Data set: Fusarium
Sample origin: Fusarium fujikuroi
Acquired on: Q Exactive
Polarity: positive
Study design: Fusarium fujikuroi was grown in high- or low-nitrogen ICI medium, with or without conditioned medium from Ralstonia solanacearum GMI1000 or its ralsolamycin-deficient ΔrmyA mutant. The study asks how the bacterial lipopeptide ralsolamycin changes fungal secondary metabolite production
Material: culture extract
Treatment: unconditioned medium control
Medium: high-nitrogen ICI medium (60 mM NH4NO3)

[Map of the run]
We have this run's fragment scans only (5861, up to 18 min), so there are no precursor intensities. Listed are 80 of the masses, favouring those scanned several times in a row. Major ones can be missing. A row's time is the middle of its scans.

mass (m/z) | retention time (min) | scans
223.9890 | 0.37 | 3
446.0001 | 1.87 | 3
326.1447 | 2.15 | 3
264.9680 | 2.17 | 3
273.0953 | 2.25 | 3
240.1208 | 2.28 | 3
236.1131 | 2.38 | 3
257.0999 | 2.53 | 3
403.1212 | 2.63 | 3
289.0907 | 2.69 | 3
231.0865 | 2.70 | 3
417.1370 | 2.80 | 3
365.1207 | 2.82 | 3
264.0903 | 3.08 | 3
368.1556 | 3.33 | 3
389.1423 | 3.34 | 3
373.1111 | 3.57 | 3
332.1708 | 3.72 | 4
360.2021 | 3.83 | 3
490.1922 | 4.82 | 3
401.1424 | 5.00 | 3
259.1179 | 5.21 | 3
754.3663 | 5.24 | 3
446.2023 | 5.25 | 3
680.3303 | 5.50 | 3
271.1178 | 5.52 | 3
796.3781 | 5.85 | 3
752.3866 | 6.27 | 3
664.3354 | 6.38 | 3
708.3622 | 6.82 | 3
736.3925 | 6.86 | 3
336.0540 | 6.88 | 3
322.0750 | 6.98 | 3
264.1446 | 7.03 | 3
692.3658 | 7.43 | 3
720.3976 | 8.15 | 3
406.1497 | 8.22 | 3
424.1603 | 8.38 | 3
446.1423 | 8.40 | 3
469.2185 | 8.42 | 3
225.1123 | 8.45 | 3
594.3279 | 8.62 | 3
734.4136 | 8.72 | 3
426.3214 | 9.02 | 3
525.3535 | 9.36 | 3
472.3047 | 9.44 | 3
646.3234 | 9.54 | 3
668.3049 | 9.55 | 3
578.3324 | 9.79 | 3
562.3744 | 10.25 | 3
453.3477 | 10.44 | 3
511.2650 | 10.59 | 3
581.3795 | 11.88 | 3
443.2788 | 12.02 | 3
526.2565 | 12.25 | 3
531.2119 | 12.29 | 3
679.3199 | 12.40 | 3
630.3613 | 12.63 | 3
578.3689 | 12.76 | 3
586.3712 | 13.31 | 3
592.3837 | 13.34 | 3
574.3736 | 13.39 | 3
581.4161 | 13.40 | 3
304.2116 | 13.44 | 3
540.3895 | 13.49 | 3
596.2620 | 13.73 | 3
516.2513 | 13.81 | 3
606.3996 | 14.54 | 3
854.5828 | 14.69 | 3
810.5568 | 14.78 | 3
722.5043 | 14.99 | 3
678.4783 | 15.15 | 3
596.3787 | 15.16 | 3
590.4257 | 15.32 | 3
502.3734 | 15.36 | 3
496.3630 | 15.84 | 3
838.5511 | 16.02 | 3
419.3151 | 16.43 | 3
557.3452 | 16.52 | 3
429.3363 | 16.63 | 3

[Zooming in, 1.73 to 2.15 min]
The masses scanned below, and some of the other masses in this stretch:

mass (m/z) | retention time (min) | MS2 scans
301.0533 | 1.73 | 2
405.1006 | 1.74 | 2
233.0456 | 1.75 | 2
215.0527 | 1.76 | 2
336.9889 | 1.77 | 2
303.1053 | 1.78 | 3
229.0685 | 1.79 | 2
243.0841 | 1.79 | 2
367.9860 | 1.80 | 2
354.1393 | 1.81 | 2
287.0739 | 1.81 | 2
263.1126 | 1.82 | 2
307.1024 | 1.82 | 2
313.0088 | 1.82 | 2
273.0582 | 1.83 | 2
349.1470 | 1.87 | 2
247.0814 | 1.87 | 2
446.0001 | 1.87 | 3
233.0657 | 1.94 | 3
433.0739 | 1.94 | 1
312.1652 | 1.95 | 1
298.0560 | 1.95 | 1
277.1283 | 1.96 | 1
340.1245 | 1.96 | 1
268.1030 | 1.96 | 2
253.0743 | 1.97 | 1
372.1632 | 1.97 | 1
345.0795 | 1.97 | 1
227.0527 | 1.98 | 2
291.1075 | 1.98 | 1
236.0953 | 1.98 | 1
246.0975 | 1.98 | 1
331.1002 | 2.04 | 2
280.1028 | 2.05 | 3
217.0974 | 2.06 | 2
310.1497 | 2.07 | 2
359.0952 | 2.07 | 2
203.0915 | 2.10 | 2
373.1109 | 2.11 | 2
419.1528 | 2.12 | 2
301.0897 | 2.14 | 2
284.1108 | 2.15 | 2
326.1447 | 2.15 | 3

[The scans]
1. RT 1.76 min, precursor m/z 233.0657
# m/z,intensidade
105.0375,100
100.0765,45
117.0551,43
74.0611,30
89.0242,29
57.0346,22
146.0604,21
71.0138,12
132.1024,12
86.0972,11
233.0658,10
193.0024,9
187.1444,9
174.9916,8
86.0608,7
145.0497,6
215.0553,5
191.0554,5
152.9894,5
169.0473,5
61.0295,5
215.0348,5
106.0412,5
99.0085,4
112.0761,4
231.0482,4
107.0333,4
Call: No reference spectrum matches. No confident formula. Neutral losses: C6H10O5 to 71.0138, C6H8O6 to 57.0346. Small ions: 117.0551 C5H9O3+, 89.0242 C3H5O3+, 86.0608 C4H8NO+.

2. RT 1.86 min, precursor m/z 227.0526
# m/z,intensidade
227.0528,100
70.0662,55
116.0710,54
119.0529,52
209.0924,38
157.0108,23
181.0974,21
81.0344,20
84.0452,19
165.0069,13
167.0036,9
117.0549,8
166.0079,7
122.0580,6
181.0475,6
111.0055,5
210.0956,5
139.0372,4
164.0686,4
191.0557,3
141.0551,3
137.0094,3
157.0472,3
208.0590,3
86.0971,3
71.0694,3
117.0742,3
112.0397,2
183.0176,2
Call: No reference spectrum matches. No confident formula. Neutral losses: CH2O2 to 181.0475. Small ions: 141.0551 C7H9O3+, 117.0549 C5H9O3+, 81.0344 C5H5O+.

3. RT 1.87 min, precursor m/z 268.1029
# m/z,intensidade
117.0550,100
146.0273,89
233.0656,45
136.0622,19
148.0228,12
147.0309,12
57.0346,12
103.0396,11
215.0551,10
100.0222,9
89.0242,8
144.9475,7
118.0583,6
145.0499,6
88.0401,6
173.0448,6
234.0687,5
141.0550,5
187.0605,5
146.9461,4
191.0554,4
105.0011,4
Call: Ion formula probably C9H18NO8+. This ion alone may not settle the call. Estimated probability 0.66.
Peaks:
- 57.0346 C3H5O+
- 89.0242 C3H5O3+ loss of C6H13NO5
- 103.0396 C4H7O3+ loss of C5H11NO5
- 117.0550 C5H9O3+ loss of C4H9NO5
- 141.0550 C7H9O3+
- 145.0499 C6H9O4+ loss of C3H9NO4
- 173.0448 C7H9O5+
- 187.0605 C8H11O5+
- 191.0554 C7H11O6+ loss of C2H7NO2
- 215.0551 C9H11O6+ loss of 2 H2O + NH3
- 233.0656 C9H13O7+ loss of H2O + NH3

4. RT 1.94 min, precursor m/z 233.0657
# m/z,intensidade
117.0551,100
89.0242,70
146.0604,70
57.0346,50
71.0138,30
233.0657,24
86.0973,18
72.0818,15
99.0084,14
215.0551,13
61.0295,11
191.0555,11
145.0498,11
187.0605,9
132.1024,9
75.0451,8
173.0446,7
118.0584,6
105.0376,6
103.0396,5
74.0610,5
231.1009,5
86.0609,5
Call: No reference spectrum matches. Tentative formulas, best first: C10H9N4O3+, score 0.09. Neutral losses: H2O to 215.0551, C2H2O to 191.0555, C6H10O5 to 71.0138, C6H8O6 to 57.0346. Small ions: 117.0551 C5H9O3+, 103.0396 C4H7O3+, 99.0084 C4H3O3+, 89.0242 C3H5O3+.

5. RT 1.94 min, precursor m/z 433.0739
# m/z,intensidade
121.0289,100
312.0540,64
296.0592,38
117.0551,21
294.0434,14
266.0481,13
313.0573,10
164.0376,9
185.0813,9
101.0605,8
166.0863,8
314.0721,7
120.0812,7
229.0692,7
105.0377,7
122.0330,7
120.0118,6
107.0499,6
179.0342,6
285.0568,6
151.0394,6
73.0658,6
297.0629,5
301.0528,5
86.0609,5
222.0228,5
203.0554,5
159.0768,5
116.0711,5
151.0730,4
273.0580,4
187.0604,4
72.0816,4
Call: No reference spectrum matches. Tentative formulas, best first: C16H21N2O8S2+, score 0.25. Small ions: 120.0812 C8H10N+, 117.0551 C5H9O3+, 107.0499 C7H7O+, 101.0605 C5H9O2+, 86.0609 C4H8NO+.

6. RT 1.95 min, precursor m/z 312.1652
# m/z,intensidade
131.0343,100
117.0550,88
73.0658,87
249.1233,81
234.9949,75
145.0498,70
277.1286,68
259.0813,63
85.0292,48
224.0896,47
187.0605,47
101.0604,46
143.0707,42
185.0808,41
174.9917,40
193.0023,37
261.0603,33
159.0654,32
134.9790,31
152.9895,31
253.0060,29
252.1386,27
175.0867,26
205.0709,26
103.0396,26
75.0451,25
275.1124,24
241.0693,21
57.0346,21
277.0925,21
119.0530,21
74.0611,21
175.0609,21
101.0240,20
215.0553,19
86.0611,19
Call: Ion formula probably C12H26NO8+. Estimated probability 0.84.
Peaks:
- 73.0658 C4H9O+
- 75.0451 C3H7O2+
- 85.0292 C4H5O2+
- 101.0240 C4H5O3+
- 101.0604 C5H9O2+
- 103.0396 C4H7O3+
- 117.0550 C5H9O3+ loss of C7H17NO5
- 131.0343 C5H7O4+
- 145.0498 C6H9O4+
- 159.0654 C7H11O4+
- 185.0808 C9H13O4+
- 277.1286 C12H21O7+ loss of H2O + NH3

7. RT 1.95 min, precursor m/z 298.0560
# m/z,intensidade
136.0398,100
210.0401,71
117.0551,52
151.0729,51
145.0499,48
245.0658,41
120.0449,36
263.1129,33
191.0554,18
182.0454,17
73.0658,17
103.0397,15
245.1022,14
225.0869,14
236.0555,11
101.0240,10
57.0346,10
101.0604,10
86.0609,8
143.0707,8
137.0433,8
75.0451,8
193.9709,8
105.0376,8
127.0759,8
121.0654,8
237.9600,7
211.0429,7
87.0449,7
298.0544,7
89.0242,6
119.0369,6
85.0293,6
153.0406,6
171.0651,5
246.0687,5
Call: Ion C12H12NO8+, likely [M+H]+ of C12H11NO8; structure open. Estimated probability 0.83.
Peaks:
- 57.0346 C3H5O+
- 75.0451 C3H7O2+
- 85.0293 C4H5O2+
- 86.0609 C4H8NO+
- 87.0449 C4H7O2+
- 89.0242 C3H5O3+
- 101.0240 C4H5O3+ loss of C8H7NO5
- 103.0397 C4H7O3+ loss of C8H5NO5
- 120.0449 C7H6NO+ loss of C5H6O7
- 121.0654 C8H9O+ loss of C4H3NO7
- 136.0398 C7H6NO2+ loss of C5H6O6
- 145.0499 C6H9O4+ loss of C6H3NO4
- 182.0454 C8H8NO4+ loss of C4H4O4
- 210.0401 C9H8NO5+ loss of C3H4O3
- 236.0555 C11H10NO5+ loss of CH2O3
- 298.0544 precursor

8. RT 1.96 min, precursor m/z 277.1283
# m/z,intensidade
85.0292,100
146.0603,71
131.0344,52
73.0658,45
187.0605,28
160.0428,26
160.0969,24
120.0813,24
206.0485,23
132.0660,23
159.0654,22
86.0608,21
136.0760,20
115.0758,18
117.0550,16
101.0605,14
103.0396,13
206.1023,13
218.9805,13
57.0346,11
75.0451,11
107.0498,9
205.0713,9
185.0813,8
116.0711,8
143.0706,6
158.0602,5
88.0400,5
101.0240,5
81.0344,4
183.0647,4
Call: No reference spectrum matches. No confident formula. Neutral losses: C6H10O5 to 115.0758. Small ions: 136.0760 C8H10NO+, 132.0660 C5H10NO3+, 120.0813 C8H10N+, 117.0550 C5H9O3+, 116.0711 C5H10NO2+, 115.0758 C6H11O2+, 107.0498 C7H7O+, 103.0396 C4H7O3+, 101.0605 C5H9O2+, 101.0240 C4H5O3+, 88.0400 C3H6NO2+, 86.0608 C4H8NO+, 85.0292 C4H5O2+.

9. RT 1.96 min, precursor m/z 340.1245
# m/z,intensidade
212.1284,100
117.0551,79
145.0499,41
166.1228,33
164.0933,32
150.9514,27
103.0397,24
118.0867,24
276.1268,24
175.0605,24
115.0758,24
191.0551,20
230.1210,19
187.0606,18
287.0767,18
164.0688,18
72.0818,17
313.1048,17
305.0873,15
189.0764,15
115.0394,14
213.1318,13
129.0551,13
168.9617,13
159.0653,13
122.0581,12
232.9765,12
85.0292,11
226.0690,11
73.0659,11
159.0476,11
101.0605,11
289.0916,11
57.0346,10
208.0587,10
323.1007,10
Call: Ion formula probably C12H22NO10+. This scan alone may not settle the call. Estimated probability 0.78.
Peaks:
- 57.0346 C3H5O+
- 73.0659 C4H9O+
- 85.0292 C4H5O2+
- 101.0605 C5H9O2+
- 103.0397 C4H7O3+
- 115.0394 C5H7O3+
- 115.0758 C6H11O2+
- 117.0551 C5H9O3+
- 129.0551 C6H9O3+
- 145.0499 C6H9O4+ loss of C6H13NO6
- 159.0653 C7H11O4+ loss of C5H11NO6
- 166.1228 C10H16NO+ loss of C2H6O9
- 175.0605 C7H11O5+ loss of C5H11NO5
- 187.0606 C8H11O5+ loss of C4H11NO5
- 189.0764 C8H13O5+ loss of C4H9NO5
- 191.0551 C7H11O6+ loss of C5H11NO4
- 287.0767 C12H15O8+ loss of 2 H2O + NH3
- 305.0873 C12H17O9+ loss of H2O + NH3

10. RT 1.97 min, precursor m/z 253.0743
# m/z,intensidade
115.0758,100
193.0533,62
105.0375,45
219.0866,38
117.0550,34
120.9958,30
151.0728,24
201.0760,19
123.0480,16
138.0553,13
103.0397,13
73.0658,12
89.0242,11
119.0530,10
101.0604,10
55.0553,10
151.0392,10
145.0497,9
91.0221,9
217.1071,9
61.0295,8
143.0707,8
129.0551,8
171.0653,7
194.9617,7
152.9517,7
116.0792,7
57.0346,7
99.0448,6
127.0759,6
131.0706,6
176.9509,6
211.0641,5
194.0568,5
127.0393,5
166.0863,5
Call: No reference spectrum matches. Tentative formulas, best first: C9H17O6S+, score 0.61. If right, neutral C9H16O6S, [M+H]+. If C9H17O6S+: assigned ions: 219.0866 C9H15O6+, 211.0641 C7H15O5S+, 201.0760 C9H13O5+, 193.0533 C7H13O4S+, 171.0653 C8H11O4+, 151.0392 C8H7O3+, 145.0497 C6H9O4+, 131.0706 C6H11O3+, 129.0551 C6H9O3+, 127.0759 C7H11O2+, 127.0393 C6H7O3+, 123.0480 C4H11O2S+, 120.9958 C3H5O3S+, 119.0530 C5H11OS+, 117.0550 C5H9O3+, 115.0758 C6H11O2+, 105.0375 C4H9OS+, 103.0397 C4H7O3+, 101.0604 C5H9O2+, 99.0448 C5H7O2+, 91.0221 C3H7OS+, 89.0242 C3H5O3+, 73.0658 C4H9O+, 61.0295 C2H5O2+, 57.0346 C3H5O+, 55.0553 C4H7+. Neutral losses: H2S to 219.0866, C2H4O2 to 193.0533.

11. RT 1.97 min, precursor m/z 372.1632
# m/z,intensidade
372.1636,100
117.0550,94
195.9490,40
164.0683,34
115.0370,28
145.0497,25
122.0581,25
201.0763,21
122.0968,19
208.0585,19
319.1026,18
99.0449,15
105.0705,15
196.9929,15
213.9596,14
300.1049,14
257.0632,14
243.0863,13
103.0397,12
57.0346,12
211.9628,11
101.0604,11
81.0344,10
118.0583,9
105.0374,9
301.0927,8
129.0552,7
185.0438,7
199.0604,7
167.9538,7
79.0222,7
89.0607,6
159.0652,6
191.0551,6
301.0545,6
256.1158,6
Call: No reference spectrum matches. No confident formula. Small ions: 129.0552 C6H9O3+, 122.0968 C8H12N+, 117.0550 C5H9O3+, 105.0705 C8H9+, 103.0397 C4H7O3+, 101.0604 C5H9O2+, 99.0449 C5H7O2+, 89.0607 C4H9O2+, 81.0344 C5H5O+.

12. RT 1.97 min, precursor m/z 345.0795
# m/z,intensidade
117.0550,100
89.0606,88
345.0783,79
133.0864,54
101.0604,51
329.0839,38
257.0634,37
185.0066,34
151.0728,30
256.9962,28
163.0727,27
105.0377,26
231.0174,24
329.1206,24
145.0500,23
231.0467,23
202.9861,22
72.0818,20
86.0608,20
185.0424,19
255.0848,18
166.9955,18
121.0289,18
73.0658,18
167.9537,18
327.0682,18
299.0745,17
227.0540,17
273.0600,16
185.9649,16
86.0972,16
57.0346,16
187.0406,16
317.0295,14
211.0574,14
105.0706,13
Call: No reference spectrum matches. No confident formula. Neutral losses: CH2O2 to 299.0745. Small ions: 133.0864 C6H13O3+, 117.0550 C5H9O3+, 105.0706 C8H9+, 101.0604 C5H9O2+, 89.0606 C4H9O2+, 86.0972 C5H12N+, 86.0608 C4H8NO+, 73.0658 C4H9O+, 72.0818 C4H10N+.

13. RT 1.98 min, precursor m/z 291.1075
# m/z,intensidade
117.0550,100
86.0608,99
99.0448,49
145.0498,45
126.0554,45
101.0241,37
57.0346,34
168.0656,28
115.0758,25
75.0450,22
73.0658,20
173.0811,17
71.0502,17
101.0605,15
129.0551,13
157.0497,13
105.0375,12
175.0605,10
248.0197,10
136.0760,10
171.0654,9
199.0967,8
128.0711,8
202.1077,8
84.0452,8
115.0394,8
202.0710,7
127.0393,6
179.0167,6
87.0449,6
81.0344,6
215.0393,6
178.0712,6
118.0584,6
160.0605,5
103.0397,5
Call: Ion formula probably C12H19O8+. Estimated probability 0.72.
Peaks:
- 57.0346 C3H5O+
- 71.0502 C4H7O+
- 73.0658 C4H9O+
- 75.0450 C3H7O2+
- 81.0344 C5H5O+
- 87.0449 C4H7O2+
- 99.0448 C5H7O2+ loss of C7H12O6
- 101.0241 C4H5O3+ loss of C8H14O5
- 101.0605 C5H9O2+ loss of C7H10O6
- 103.0397 C4H7O3+ loss of C8H12O5
- 115.0394 C5H7O3+ loss of C7H12O5
- 115.0758 C6H11O2+ loss of C6H8O6
- 117.0550 C5H9O3+ loss of C7H10O5
- 127.0393 C6H7O3+ loss of C6H12O5
- 129.0551 C6H9O3+ loss of C6H10O5
- 145.0498 C6H9O4+ loss of C6H10O4
- 157.0497 C7H9O4+ loss of C5H10O4
- 171.0654 C8H11O4+ loss of C4H8O4
- 173.0811 C8H13O4+ loss of C4H6O4
- 175.0605 C7H11O5+ loss of C5H8O3
- 199.0967 C10H15O4+ loss of C2H4O4

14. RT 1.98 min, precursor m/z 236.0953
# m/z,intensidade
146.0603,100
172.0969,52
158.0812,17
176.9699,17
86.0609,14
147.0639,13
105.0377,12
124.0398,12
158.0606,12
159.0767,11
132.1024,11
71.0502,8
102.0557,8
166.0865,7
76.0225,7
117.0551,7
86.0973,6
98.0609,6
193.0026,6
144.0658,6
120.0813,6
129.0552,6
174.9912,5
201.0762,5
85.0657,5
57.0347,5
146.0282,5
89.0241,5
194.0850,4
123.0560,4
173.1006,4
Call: Ion formula probably C9H18NO4S+. This spectrum alone may not be enough to confirm it. Estimated probability 0.59.
Peaks:
- 71.0502 C4H7O+ loss of C5H11NO3S
- 76.0225 C2H6NS+ loss of C7H12O4
- 85.0657 C5H9O+ loss of C4H9NO3S
- 86.0609 C4H8NO+ loss of C5H10O3S
- 86.0973 C5H12N+ loss of C4H6O4S
- 89.0241 C3H5O3+ loss of C6H13NOS
- 98.0609 C5H8NO+ loss of C4H10O3S
- 102.0557 C4H8NO2+ loss of C5H10O2S
- 105.0377 C4H9OS+ loss of C5H9NO3
- 117.0551 C5H9O3+ loss of C4H9NOS
- 120.0813 C8H10N+
- 124.0398 C6H6NO2+
- 129.0552 C6H9O3+ loss of C3H9NOS
- 132.1024 C6H14NO2+ loss of C3H4O2S
- 144.0658 C6H10NO3+ loss of C3H8OS
- 146.0282 C5H8NO2S+ loss of C4H10O2
- 146.0603 C9H8NO+
- 158.0812 C7H12NO3+ loss of C2H6OS
- 166.0865 C9H12NO2+
- 172.0969 C8H14NO3+ loss of CH4OS
- 194.0850 C7H16NO3S+ loss of C2H2O

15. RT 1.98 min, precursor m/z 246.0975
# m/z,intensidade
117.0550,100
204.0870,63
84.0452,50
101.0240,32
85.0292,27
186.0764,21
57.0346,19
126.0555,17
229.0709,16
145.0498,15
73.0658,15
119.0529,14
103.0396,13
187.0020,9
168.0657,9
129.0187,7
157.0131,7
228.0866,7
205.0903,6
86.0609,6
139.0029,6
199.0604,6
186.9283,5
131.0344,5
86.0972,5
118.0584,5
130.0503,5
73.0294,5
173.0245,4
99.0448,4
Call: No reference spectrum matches. Tentative formulas, best first: C10H16NO6+, score 0.88. If right, neutral C10H15NO6, [M+H]+. If C10H16NO6+: assigned product ions: 229.0709 C10H13O6+, 228.0866 C10H14NO5+, 204.0870 C8H14NO5+, 199.0604 C9H11O5+, 186.0764 C8H12NO4+, 168.0657 C8H10NO3+, 157.0131 C6H5O5+, 145.0498 C6H9O4+, 131.0344 C5H7O4+, 130.0503 C5H8NO3+, 129.0187 C5H5O4+, 126.0555 C6H8NO2+, 117.0550 C5H9O3+, 103.0396 C4H7O3+, 101.0240 C4H5O3+, 99.0448 C5H7O2+, 86.0972 C5H12N+, 86.0609 C4H8NO+, 85.0292 C4H5O2+, 84.0452 C4H6NO+, 73.0658 C4H9O+, 73.0294 C3H5O2+, 57.0346 C3H5O+. Neutral losses: C2H2O to 204.0870, C2H4O2 to 186.0764, C5H7NO3 to 117.0550, C6H10O5 to 84.0452.

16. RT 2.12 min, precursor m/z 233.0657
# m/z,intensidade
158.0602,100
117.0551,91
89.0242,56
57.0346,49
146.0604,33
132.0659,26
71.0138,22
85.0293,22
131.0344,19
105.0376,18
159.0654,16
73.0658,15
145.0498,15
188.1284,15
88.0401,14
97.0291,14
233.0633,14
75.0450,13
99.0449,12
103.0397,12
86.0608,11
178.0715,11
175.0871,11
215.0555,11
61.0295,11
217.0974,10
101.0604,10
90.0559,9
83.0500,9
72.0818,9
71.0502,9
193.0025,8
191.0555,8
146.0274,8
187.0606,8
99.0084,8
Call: Ion formula probably C9H13O7+. This spectrum alone may not be enough to confirm it. Estimated probability 0.74.
Peaks:
- 57.0346 C3H5O+ loss of C6H8O6
- 61.0295 C2H5O2+ loss of C7H8O5
- 71.0138 C3H3O2+ loss of C6H10O5
- 71.0502 C4H7O+ loss of C5H6O6
- 73.0658 C4H9O+ loss of C5H4O6
- 75.0450 C3H7O2+ loss of C6H6O5
- 83.0500 C5H7O+ loss of C4H6O6
- 85.0293 C4H5O2+ loss of C5H8O5
- 89.0242 C3H5O3+ loss of C6H8O4
- 97.0291 C5H5O2+ loss of C4H8O5
- 99.0084 C4H3O3+ loss of C5H10O4
- 99.0449 C5H7O2+ loss of C4H6O5
- 101.0604 C5H9O2+ loss of C4H4O5
- 103.0397 C4H7O3+ loss of C5H6O4
- 117.0551 C5H9O3+ loss of C4H4O4
- 131.0344 C5H7O4+ loss of C4H6O3
- 145.0498 C6H9O4+ loss of C3H4O3
- 187.0606 C8H11O5+ loss of CH2O2
- 191.0555 C7H11O6+ loss of C2H2O
- 215.0555 C9H11O6+ loss of H2O

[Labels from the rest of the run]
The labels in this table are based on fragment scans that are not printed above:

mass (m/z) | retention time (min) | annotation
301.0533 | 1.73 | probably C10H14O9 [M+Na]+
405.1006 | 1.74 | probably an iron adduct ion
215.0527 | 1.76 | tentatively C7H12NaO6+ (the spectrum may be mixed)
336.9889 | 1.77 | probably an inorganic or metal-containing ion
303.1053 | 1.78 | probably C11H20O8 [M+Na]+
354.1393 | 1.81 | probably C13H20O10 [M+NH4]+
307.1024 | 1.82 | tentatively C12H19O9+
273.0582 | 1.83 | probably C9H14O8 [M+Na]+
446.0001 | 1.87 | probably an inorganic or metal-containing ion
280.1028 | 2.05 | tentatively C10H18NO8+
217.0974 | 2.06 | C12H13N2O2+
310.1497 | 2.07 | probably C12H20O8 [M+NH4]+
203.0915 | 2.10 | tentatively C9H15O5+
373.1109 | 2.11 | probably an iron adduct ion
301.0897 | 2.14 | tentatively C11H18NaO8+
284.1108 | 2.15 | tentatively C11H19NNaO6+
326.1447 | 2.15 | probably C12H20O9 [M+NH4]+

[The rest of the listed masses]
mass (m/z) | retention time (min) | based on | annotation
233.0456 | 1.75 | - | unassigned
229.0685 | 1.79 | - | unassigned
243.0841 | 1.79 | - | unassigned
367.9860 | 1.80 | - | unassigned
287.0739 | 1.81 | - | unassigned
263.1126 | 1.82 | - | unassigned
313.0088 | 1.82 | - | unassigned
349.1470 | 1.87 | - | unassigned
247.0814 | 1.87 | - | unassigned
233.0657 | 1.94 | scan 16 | tentatively C9H13O7+
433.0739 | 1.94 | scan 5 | unassigned
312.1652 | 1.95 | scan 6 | tentatively C12H26NO8+
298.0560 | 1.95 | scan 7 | probably C12H11NO8 [M+H]+
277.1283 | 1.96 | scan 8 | unassigned
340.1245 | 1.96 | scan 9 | tentatively C12H22NO10+
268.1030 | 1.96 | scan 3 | tentatively C9H18NO8+
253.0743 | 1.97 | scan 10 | unassigned
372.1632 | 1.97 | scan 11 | unassigned
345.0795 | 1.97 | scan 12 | unassigned
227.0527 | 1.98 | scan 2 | unassigned
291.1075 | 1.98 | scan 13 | tentatively C12H19O8+
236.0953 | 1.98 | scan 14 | tentatively C9H18NO4S+
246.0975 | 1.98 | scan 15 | unassigned
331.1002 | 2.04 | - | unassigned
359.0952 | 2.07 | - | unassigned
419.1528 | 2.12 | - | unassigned